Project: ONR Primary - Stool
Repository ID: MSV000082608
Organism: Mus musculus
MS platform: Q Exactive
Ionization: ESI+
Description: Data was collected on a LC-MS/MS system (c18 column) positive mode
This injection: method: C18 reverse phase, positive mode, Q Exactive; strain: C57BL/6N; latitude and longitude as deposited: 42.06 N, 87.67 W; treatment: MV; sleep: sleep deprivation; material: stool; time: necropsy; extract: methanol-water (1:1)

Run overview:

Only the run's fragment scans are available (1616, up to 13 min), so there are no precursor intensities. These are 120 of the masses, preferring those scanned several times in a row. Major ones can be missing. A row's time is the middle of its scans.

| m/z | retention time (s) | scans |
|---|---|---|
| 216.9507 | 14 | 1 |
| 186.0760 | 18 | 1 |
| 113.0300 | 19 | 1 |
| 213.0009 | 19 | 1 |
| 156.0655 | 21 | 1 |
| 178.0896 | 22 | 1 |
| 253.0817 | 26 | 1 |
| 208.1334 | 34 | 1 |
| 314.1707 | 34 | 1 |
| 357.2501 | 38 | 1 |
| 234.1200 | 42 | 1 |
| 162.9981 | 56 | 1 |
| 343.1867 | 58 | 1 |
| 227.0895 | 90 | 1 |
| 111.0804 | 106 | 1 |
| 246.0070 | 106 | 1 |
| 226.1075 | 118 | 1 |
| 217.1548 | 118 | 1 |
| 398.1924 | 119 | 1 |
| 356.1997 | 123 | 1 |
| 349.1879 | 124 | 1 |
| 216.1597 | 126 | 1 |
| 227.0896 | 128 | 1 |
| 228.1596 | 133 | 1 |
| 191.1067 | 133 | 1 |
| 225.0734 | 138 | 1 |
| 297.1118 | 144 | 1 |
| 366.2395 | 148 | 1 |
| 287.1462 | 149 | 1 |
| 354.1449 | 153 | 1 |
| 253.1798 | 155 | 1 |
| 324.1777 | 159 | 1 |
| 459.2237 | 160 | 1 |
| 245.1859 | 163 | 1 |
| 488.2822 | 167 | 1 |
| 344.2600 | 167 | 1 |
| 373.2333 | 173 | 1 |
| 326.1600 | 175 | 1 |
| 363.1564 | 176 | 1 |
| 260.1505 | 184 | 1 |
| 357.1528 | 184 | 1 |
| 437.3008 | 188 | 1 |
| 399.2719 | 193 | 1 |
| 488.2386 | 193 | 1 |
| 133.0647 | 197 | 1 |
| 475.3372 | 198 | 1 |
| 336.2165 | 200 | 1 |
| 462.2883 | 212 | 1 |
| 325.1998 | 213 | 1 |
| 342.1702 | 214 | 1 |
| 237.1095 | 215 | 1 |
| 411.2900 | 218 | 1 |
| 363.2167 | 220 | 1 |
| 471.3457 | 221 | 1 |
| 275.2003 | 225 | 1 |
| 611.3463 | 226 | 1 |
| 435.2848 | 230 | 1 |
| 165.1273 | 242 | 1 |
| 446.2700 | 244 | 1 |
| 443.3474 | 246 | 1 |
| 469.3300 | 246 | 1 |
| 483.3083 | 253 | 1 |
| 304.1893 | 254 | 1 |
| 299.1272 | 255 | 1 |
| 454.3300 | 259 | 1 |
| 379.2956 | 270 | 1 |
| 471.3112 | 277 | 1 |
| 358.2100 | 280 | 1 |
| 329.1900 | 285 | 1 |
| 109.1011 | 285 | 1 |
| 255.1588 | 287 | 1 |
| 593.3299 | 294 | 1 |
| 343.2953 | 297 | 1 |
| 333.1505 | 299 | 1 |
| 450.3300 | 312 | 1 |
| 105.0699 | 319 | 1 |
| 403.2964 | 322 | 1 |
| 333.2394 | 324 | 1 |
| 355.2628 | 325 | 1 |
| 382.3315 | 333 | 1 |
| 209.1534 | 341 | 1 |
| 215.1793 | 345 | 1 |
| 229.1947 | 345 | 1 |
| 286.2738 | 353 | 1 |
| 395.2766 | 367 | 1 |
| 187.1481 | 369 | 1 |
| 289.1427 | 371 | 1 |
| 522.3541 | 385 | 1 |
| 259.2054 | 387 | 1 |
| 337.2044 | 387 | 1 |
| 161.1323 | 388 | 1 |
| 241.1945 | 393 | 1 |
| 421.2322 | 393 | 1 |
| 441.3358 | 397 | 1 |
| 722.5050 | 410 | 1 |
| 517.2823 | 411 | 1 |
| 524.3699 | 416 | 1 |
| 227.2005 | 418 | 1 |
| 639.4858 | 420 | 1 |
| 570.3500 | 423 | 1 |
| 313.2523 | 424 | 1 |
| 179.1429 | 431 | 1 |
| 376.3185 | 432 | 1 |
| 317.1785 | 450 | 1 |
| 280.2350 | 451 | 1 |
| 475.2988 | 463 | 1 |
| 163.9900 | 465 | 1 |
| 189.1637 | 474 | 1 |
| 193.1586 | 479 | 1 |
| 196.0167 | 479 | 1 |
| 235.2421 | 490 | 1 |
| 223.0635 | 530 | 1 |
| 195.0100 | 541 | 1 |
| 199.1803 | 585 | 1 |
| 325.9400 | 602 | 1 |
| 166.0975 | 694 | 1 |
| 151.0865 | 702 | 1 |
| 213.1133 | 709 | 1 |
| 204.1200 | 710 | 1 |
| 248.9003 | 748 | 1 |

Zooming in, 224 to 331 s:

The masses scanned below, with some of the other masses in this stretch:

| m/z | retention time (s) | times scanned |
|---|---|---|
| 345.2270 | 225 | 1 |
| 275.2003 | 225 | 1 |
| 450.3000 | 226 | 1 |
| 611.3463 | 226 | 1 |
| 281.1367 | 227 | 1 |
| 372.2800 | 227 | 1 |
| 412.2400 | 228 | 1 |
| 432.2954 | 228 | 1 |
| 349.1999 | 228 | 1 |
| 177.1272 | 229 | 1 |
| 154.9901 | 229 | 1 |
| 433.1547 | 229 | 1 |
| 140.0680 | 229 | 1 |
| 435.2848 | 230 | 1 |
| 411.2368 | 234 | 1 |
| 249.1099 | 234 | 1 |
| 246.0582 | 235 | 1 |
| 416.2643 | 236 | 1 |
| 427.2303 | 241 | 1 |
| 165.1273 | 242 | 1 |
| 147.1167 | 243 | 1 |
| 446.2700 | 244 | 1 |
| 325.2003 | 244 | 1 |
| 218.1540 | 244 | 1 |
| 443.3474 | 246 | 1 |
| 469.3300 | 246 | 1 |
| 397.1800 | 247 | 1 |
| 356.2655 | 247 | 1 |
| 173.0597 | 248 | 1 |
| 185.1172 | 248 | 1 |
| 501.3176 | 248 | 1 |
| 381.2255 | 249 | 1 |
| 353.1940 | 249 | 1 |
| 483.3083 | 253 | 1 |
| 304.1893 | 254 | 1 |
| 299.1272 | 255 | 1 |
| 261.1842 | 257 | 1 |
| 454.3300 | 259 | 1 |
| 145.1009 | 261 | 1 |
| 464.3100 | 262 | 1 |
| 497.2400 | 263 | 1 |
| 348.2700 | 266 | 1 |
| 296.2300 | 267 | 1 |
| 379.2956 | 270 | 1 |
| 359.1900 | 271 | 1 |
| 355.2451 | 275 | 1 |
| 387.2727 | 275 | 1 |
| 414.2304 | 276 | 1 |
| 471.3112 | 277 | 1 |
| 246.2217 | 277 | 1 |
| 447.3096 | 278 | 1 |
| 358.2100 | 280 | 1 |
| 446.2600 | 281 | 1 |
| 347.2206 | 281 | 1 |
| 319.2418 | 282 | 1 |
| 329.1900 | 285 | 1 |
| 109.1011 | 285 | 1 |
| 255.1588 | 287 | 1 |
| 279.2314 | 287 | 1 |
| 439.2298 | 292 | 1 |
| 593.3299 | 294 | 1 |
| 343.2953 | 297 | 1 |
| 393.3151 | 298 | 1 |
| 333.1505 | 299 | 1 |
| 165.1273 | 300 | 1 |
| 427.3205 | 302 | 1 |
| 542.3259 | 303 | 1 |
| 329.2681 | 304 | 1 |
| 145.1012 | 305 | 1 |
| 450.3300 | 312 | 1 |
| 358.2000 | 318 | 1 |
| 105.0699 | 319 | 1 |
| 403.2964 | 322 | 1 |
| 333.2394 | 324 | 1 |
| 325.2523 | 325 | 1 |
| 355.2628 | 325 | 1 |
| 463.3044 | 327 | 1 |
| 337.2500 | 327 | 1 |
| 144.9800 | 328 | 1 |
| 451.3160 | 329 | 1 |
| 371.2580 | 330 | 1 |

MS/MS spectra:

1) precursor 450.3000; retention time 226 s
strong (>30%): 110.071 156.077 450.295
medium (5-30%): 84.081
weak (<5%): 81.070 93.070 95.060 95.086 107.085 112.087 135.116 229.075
Low-mass fragments fit 156.077 C6H10N3O2+, 110.071 C5H8N3+, 84.081 C5H10N+. Commonly read as 110.071 (histidine immonium), 84.081 (lysine or pipecolate immonium), though other structures fit. Formula: undetermined. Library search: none.

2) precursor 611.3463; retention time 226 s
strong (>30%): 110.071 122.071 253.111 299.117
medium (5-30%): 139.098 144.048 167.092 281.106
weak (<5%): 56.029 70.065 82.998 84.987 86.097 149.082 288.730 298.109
Low-mass fragments fit 139.098 C6H11N4+, 122.071 C6H8N3+, 110.071 C5H8N3+. Commonly read as 110.071 (histidine immonium), though other structures fit. Formula candidates: C30H51N4O7S+ 0.12. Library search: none.

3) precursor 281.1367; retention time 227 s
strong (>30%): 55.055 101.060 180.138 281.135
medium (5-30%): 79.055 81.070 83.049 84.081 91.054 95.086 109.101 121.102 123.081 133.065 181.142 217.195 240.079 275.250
Low-mass fragments fit 121.102 C9H13+, 101.060 C5H9O2+, 95.086 C7H11+, 81.070 C6H9+, 55.055 C4H7+. Formula: undetermined. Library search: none.

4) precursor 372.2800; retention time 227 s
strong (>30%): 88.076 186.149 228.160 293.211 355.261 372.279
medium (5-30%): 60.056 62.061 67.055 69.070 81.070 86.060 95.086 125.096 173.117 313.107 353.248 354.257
Low-mass fragments fit 95.086 C7H11+, 88.076 C4H10NO+, 86.060 C4H8NO+, 67.055 C5H7+, 62.061 C2H8NO+. Formula: undetermined. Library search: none.

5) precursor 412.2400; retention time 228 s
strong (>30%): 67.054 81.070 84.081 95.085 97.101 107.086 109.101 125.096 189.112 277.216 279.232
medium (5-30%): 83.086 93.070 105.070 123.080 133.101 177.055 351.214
Low-mass fragments fit 125.096 C8H13O+, 107.086 C8H11+, 97.101 C7H13+, 95.085 C7H11+, 67.054 C5H7+. Formula: undetermined. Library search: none.

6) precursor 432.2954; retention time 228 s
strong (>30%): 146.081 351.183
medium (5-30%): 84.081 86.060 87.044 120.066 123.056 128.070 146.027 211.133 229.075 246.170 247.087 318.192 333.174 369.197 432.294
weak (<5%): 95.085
Best ion formula, uncertain: C22H42NO7+. A better scan would help confirm this. (p = 0.73)

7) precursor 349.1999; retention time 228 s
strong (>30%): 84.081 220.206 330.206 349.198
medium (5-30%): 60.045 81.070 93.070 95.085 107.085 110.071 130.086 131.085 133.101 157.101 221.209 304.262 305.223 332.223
Low-mass fragments fit 130.086 C6H12NO2+, 110.071 C5H8N3+, 95.085 C7H11+, 84.081 C5H10N+, 60.045 C2H6NO+. Commonly read as 84.081 (lysine or pipecolate immonium), though other structures fit. Formula: undetermined. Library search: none.

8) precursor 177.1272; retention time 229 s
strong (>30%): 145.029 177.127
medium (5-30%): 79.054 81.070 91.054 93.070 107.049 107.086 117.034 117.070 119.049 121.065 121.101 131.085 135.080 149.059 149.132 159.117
Neutral losses: H2O to 159.117, CO to 149.132, C2H6O to 131.085, C4H8 to 121.065. Fragment formulas: 131.085 C10H11+, 93.070 C7H9+. Composition C12H17O+; not identified further. (p = 1.00)

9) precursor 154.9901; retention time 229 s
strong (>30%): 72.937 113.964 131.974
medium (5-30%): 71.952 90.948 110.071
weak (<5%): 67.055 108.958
Likely inorganic or metal-containing ion. (p = 0.80)

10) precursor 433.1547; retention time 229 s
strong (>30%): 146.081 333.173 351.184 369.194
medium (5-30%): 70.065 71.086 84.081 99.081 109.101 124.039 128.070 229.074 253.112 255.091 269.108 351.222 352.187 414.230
Low-mass fragments fit 146.081 C6H12NO3+, 128.070 C6H10NO2+, 124.039 C6H6NO2+, 84.081 C5H10N+, 71.086 C5H11+. Formula: undetermined. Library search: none.

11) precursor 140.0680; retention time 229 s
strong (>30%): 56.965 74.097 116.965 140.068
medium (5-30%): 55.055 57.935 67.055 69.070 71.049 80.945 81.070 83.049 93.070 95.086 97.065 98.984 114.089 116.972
Best ion formula, uncertain: C5H11NNaO2+. This spectrum alone may not be enough to confirm it. Some main peaks are unassigned, so the spectrum may be mixed.

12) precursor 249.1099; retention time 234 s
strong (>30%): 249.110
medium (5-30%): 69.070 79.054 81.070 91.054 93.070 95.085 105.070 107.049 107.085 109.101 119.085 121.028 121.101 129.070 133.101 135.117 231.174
Assigned ions: 121.101 C9H13+, 107.085 C8H11+, 95.085 C7H11+, 93.070 C7H9+, 81.070 C6H9+, 79.054 C6H7+. Ion C12H18NaO4+, likely [M+Na]+ of C12H18O4; structure open. (p = 0.91)

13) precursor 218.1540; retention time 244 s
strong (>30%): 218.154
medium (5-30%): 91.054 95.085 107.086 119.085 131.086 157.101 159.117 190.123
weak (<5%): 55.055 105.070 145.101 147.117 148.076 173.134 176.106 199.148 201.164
Neutral losses: C2H4 to 190.123, C3H6 to 176.106, CH3NO to 173.134. Best ion formula, uncertain: C14H20NO+. (p = 0.85)

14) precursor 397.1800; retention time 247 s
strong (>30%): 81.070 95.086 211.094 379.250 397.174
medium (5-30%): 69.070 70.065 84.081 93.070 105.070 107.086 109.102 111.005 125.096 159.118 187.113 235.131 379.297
Low-mass fragments fit 125.096 C8H13O+, 95.086 C7H11+, 93.070 C7H9+, 84.081 C5H10N+, 81.070 C6H9+. Commonly read as 84.081 (lysine or pipecolate immonium), though other structures fit. Formula: undetermined. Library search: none.

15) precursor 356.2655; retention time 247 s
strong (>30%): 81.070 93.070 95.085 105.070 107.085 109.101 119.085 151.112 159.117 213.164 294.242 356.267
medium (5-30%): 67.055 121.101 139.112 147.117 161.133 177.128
Low-mass fragments fit 151.112 C10H15O+, 107.085 C8H11+, 105.070 C8H9+, 93.070 C7H9+, 81.070 C6H9+. Formula: undetermined. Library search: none.

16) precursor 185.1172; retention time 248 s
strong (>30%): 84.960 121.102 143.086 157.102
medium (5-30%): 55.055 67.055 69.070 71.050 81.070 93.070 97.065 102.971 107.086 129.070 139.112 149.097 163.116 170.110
Neutral losses: 2 H2O to 149.097, CH2O2 to 139.112, CH2O2 + H2O to 121.102. Composition C10H17O3+; not identified further. A better scan would help confirm this.

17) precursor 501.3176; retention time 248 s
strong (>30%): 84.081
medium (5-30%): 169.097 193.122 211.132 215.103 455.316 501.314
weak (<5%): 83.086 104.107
Formula candidates: C25H45N2O8+ 0.56. The first would be C25H44N2O8 as [M+H]+. Under C25H45N2O8+: peaks explained: 211.132 C12H19O3+, 193.122 C12H17O2+, 169.097 C8H13N2O2+, 84.081 C5H10N+. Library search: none.

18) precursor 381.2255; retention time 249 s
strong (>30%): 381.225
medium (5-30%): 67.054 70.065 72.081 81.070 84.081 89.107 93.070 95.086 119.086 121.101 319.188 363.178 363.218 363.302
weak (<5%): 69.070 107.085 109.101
Low-mass fragments fit 95.086 C7H11+, 93.070 C7H9+, 89.107 C4H13N2+, 72.081 C4H10N+, 67.054 C5H7+. Formula: undetermined. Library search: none.

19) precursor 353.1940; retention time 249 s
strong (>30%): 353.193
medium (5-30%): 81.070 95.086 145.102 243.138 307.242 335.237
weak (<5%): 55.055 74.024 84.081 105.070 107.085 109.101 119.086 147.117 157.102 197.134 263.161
Low-mass fragments fit 147.117 C11H15+, 145.102 C11H13+, 109.101 C8H13+, 95.086 C7H11+, 81.070 C6H9+. Formula: undetermined. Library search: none.

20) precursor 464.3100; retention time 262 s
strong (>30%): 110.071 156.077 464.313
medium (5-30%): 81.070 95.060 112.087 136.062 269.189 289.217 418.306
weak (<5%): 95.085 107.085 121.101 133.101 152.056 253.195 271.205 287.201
Assigned ions: 156.077 C6H10N3O2+, 110.071 C5H8N3+. Composition C25H42N3O5+; not identified further. (p = 0.98) Class: Carboxylic acids and derivatives.

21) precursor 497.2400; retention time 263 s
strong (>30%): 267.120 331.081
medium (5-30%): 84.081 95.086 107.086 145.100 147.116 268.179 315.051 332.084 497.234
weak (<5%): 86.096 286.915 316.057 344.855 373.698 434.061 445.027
Low-mass fragments fit 147.116 C11H15+, 107.086 C8H11+, 95.086 C7H11+, 84.081 C5H10N+. Formula: undetermined. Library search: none.

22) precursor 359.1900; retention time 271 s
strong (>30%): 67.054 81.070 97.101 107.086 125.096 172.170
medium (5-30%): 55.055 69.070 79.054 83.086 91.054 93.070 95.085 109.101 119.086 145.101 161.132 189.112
Low-mass fragments fit 125.096 C8H13O+, 107.086 C8H11+, 97.101 C7H13+, 81.070 C6H9+, 67.054 C5H7+. Formula candidates: C19H27N4OS+ 0.19. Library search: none.

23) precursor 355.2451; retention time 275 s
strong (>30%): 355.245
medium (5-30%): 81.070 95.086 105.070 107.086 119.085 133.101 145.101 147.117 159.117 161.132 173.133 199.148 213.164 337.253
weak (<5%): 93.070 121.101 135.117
Assigned ions: 161.132 C12H17+, 159.117 C12H15+, 147.117 C11H15+, 145.101 C11H13+. Level 4: C18H36O5 | [M+Na]+.

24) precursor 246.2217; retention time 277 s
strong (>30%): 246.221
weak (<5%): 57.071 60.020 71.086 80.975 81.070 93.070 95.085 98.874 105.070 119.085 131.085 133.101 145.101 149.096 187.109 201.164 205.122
Peaks explained: 201.164 C15H21+, 145.101 C11H13+, 119.085 C9H11+, 81.070 C6H9+. Composition C17H28N+; not identified further. (p = 0.97)

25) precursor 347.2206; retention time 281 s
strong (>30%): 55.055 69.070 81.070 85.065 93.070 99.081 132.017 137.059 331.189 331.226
Fragments: 331.189 C20H27O4+, 99.081 C6H11O+, 93.070 C7H9+, 81.070 C6H9+, 69.070 C5H9+, 55.055 C4H7+. Best ion formula, uncertain: C21H31O4+. (p = 0.81)

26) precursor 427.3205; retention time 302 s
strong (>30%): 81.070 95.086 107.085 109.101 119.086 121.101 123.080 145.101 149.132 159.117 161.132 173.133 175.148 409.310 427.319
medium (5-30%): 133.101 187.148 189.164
Peaks explained: 161.132 C12H17+, 149.132 C11H17+, 95.086 C7H11+, 81.070 C6H9+. Level 3: related to the [M+H]+ ion of a known compound, CC1(C(=O)O)CCC2(C)CCC3(C)C(=C2C1)CC(=O)C1C2(C)CCC(=O)C(C)(C)C2CCC13C, with -C2H2O (-42.0106 Da). 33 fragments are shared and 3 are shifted. So [M+H]+ of C28H42O3. The formula is firmer than the structure.

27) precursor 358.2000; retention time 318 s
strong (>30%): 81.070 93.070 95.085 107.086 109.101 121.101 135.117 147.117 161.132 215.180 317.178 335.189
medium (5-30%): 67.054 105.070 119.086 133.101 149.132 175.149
Low-mass fragments fit 161.132 C12H17+, 135.117 C10H15+, 121.101 C9H13+, 107.086 C8H11+, 81.070 C6H9+. Formula: undetermined. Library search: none.

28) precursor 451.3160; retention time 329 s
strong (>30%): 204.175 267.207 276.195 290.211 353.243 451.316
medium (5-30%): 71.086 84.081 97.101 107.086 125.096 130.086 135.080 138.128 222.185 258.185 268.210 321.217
Fragments: 267.207 C15H27N2O2+, 204.175 C14H22N+. Ion C25H43N2O5+, likely [M+H]+ of C25H42N2O5; structure open. (p = 0.74)

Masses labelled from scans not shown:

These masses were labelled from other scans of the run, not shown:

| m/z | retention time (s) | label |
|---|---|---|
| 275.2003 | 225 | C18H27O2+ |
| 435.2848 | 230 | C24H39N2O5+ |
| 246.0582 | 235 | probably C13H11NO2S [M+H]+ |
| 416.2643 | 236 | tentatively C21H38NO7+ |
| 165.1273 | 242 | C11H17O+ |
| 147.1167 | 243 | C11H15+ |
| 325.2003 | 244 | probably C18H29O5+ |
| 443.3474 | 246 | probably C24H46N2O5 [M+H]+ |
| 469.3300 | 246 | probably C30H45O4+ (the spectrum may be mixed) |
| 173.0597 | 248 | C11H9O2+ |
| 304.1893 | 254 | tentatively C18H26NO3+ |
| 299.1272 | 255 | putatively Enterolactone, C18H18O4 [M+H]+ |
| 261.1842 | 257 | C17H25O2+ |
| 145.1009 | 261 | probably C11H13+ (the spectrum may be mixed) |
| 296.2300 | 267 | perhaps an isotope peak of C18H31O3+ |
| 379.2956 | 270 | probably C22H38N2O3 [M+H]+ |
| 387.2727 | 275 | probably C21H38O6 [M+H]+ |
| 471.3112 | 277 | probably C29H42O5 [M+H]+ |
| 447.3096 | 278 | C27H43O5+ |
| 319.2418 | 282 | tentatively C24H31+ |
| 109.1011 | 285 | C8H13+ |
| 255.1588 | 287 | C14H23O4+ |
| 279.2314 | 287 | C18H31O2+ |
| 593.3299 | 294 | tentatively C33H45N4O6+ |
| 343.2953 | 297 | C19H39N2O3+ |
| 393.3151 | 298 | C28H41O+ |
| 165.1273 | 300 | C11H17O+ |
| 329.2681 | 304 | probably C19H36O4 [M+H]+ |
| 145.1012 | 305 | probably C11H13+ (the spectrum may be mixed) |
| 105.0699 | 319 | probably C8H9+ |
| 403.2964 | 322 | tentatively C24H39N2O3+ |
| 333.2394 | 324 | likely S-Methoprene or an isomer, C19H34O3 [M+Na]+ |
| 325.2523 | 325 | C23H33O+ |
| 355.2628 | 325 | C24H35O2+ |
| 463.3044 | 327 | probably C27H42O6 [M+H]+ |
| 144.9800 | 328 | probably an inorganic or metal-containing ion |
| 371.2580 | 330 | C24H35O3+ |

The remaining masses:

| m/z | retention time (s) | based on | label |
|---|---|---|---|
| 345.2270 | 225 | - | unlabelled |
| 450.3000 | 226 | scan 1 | unlabelled |
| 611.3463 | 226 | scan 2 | unlabelled |
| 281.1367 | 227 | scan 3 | unlabelled |
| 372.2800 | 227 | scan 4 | unlabelled |
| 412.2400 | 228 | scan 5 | unlabelled |
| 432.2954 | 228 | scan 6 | tentatively C22H42NO7+ |
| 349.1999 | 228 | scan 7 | unlabelled |
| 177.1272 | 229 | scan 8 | C12H17O+ |
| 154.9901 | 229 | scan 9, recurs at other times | probably an inorganic or metal-containing ion (perhaps background, or a peak's tail) |
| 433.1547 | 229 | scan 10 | unlabelled |
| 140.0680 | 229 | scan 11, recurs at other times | tentatively C5H11NNaO2+ (the spectrum may be mixed) (perhaps background, or a peak's tail) |
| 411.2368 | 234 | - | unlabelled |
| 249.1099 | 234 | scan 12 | probably C12H18O4 [M+Na]+ |
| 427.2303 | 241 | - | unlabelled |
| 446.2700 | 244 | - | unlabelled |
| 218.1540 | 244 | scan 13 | tentatively C14H20NO+ |
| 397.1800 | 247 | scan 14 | unlabelled |
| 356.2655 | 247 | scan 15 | unlabelled |
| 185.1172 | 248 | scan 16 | probably C10H17O3+ |
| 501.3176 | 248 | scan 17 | unlabelled |
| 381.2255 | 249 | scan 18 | unlabelled |
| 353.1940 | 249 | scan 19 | unlabelled |
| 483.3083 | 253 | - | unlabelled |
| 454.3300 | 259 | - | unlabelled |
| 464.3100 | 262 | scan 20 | C25H42N3O5+ |
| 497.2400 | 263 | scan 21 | unlabelled |
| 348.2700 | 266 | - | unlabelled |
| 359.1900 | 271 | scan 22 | unlabelled |
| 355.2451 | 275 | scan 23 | probably C18H36O5 [M+Na]+ |
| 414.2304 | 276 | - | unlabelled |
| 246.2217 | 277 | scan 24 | C17H28N+ |
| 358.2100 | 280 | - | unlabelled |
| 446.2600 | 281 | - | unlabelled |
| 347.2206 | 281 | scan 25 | tentatively C21H31O4+ |
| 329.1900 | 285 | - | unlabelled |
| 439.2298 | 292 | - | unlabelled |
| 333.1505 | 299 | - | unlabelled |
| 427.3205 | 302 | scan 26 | probably C28H42O3 [M+H]+ |
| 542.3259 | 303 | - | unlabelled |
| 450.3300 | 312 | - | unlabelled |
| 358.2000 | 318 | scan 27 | unlabelled |
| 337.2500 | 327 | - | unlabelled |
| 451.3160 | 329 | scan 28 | probably C25H42N2O5 [M+H]+ |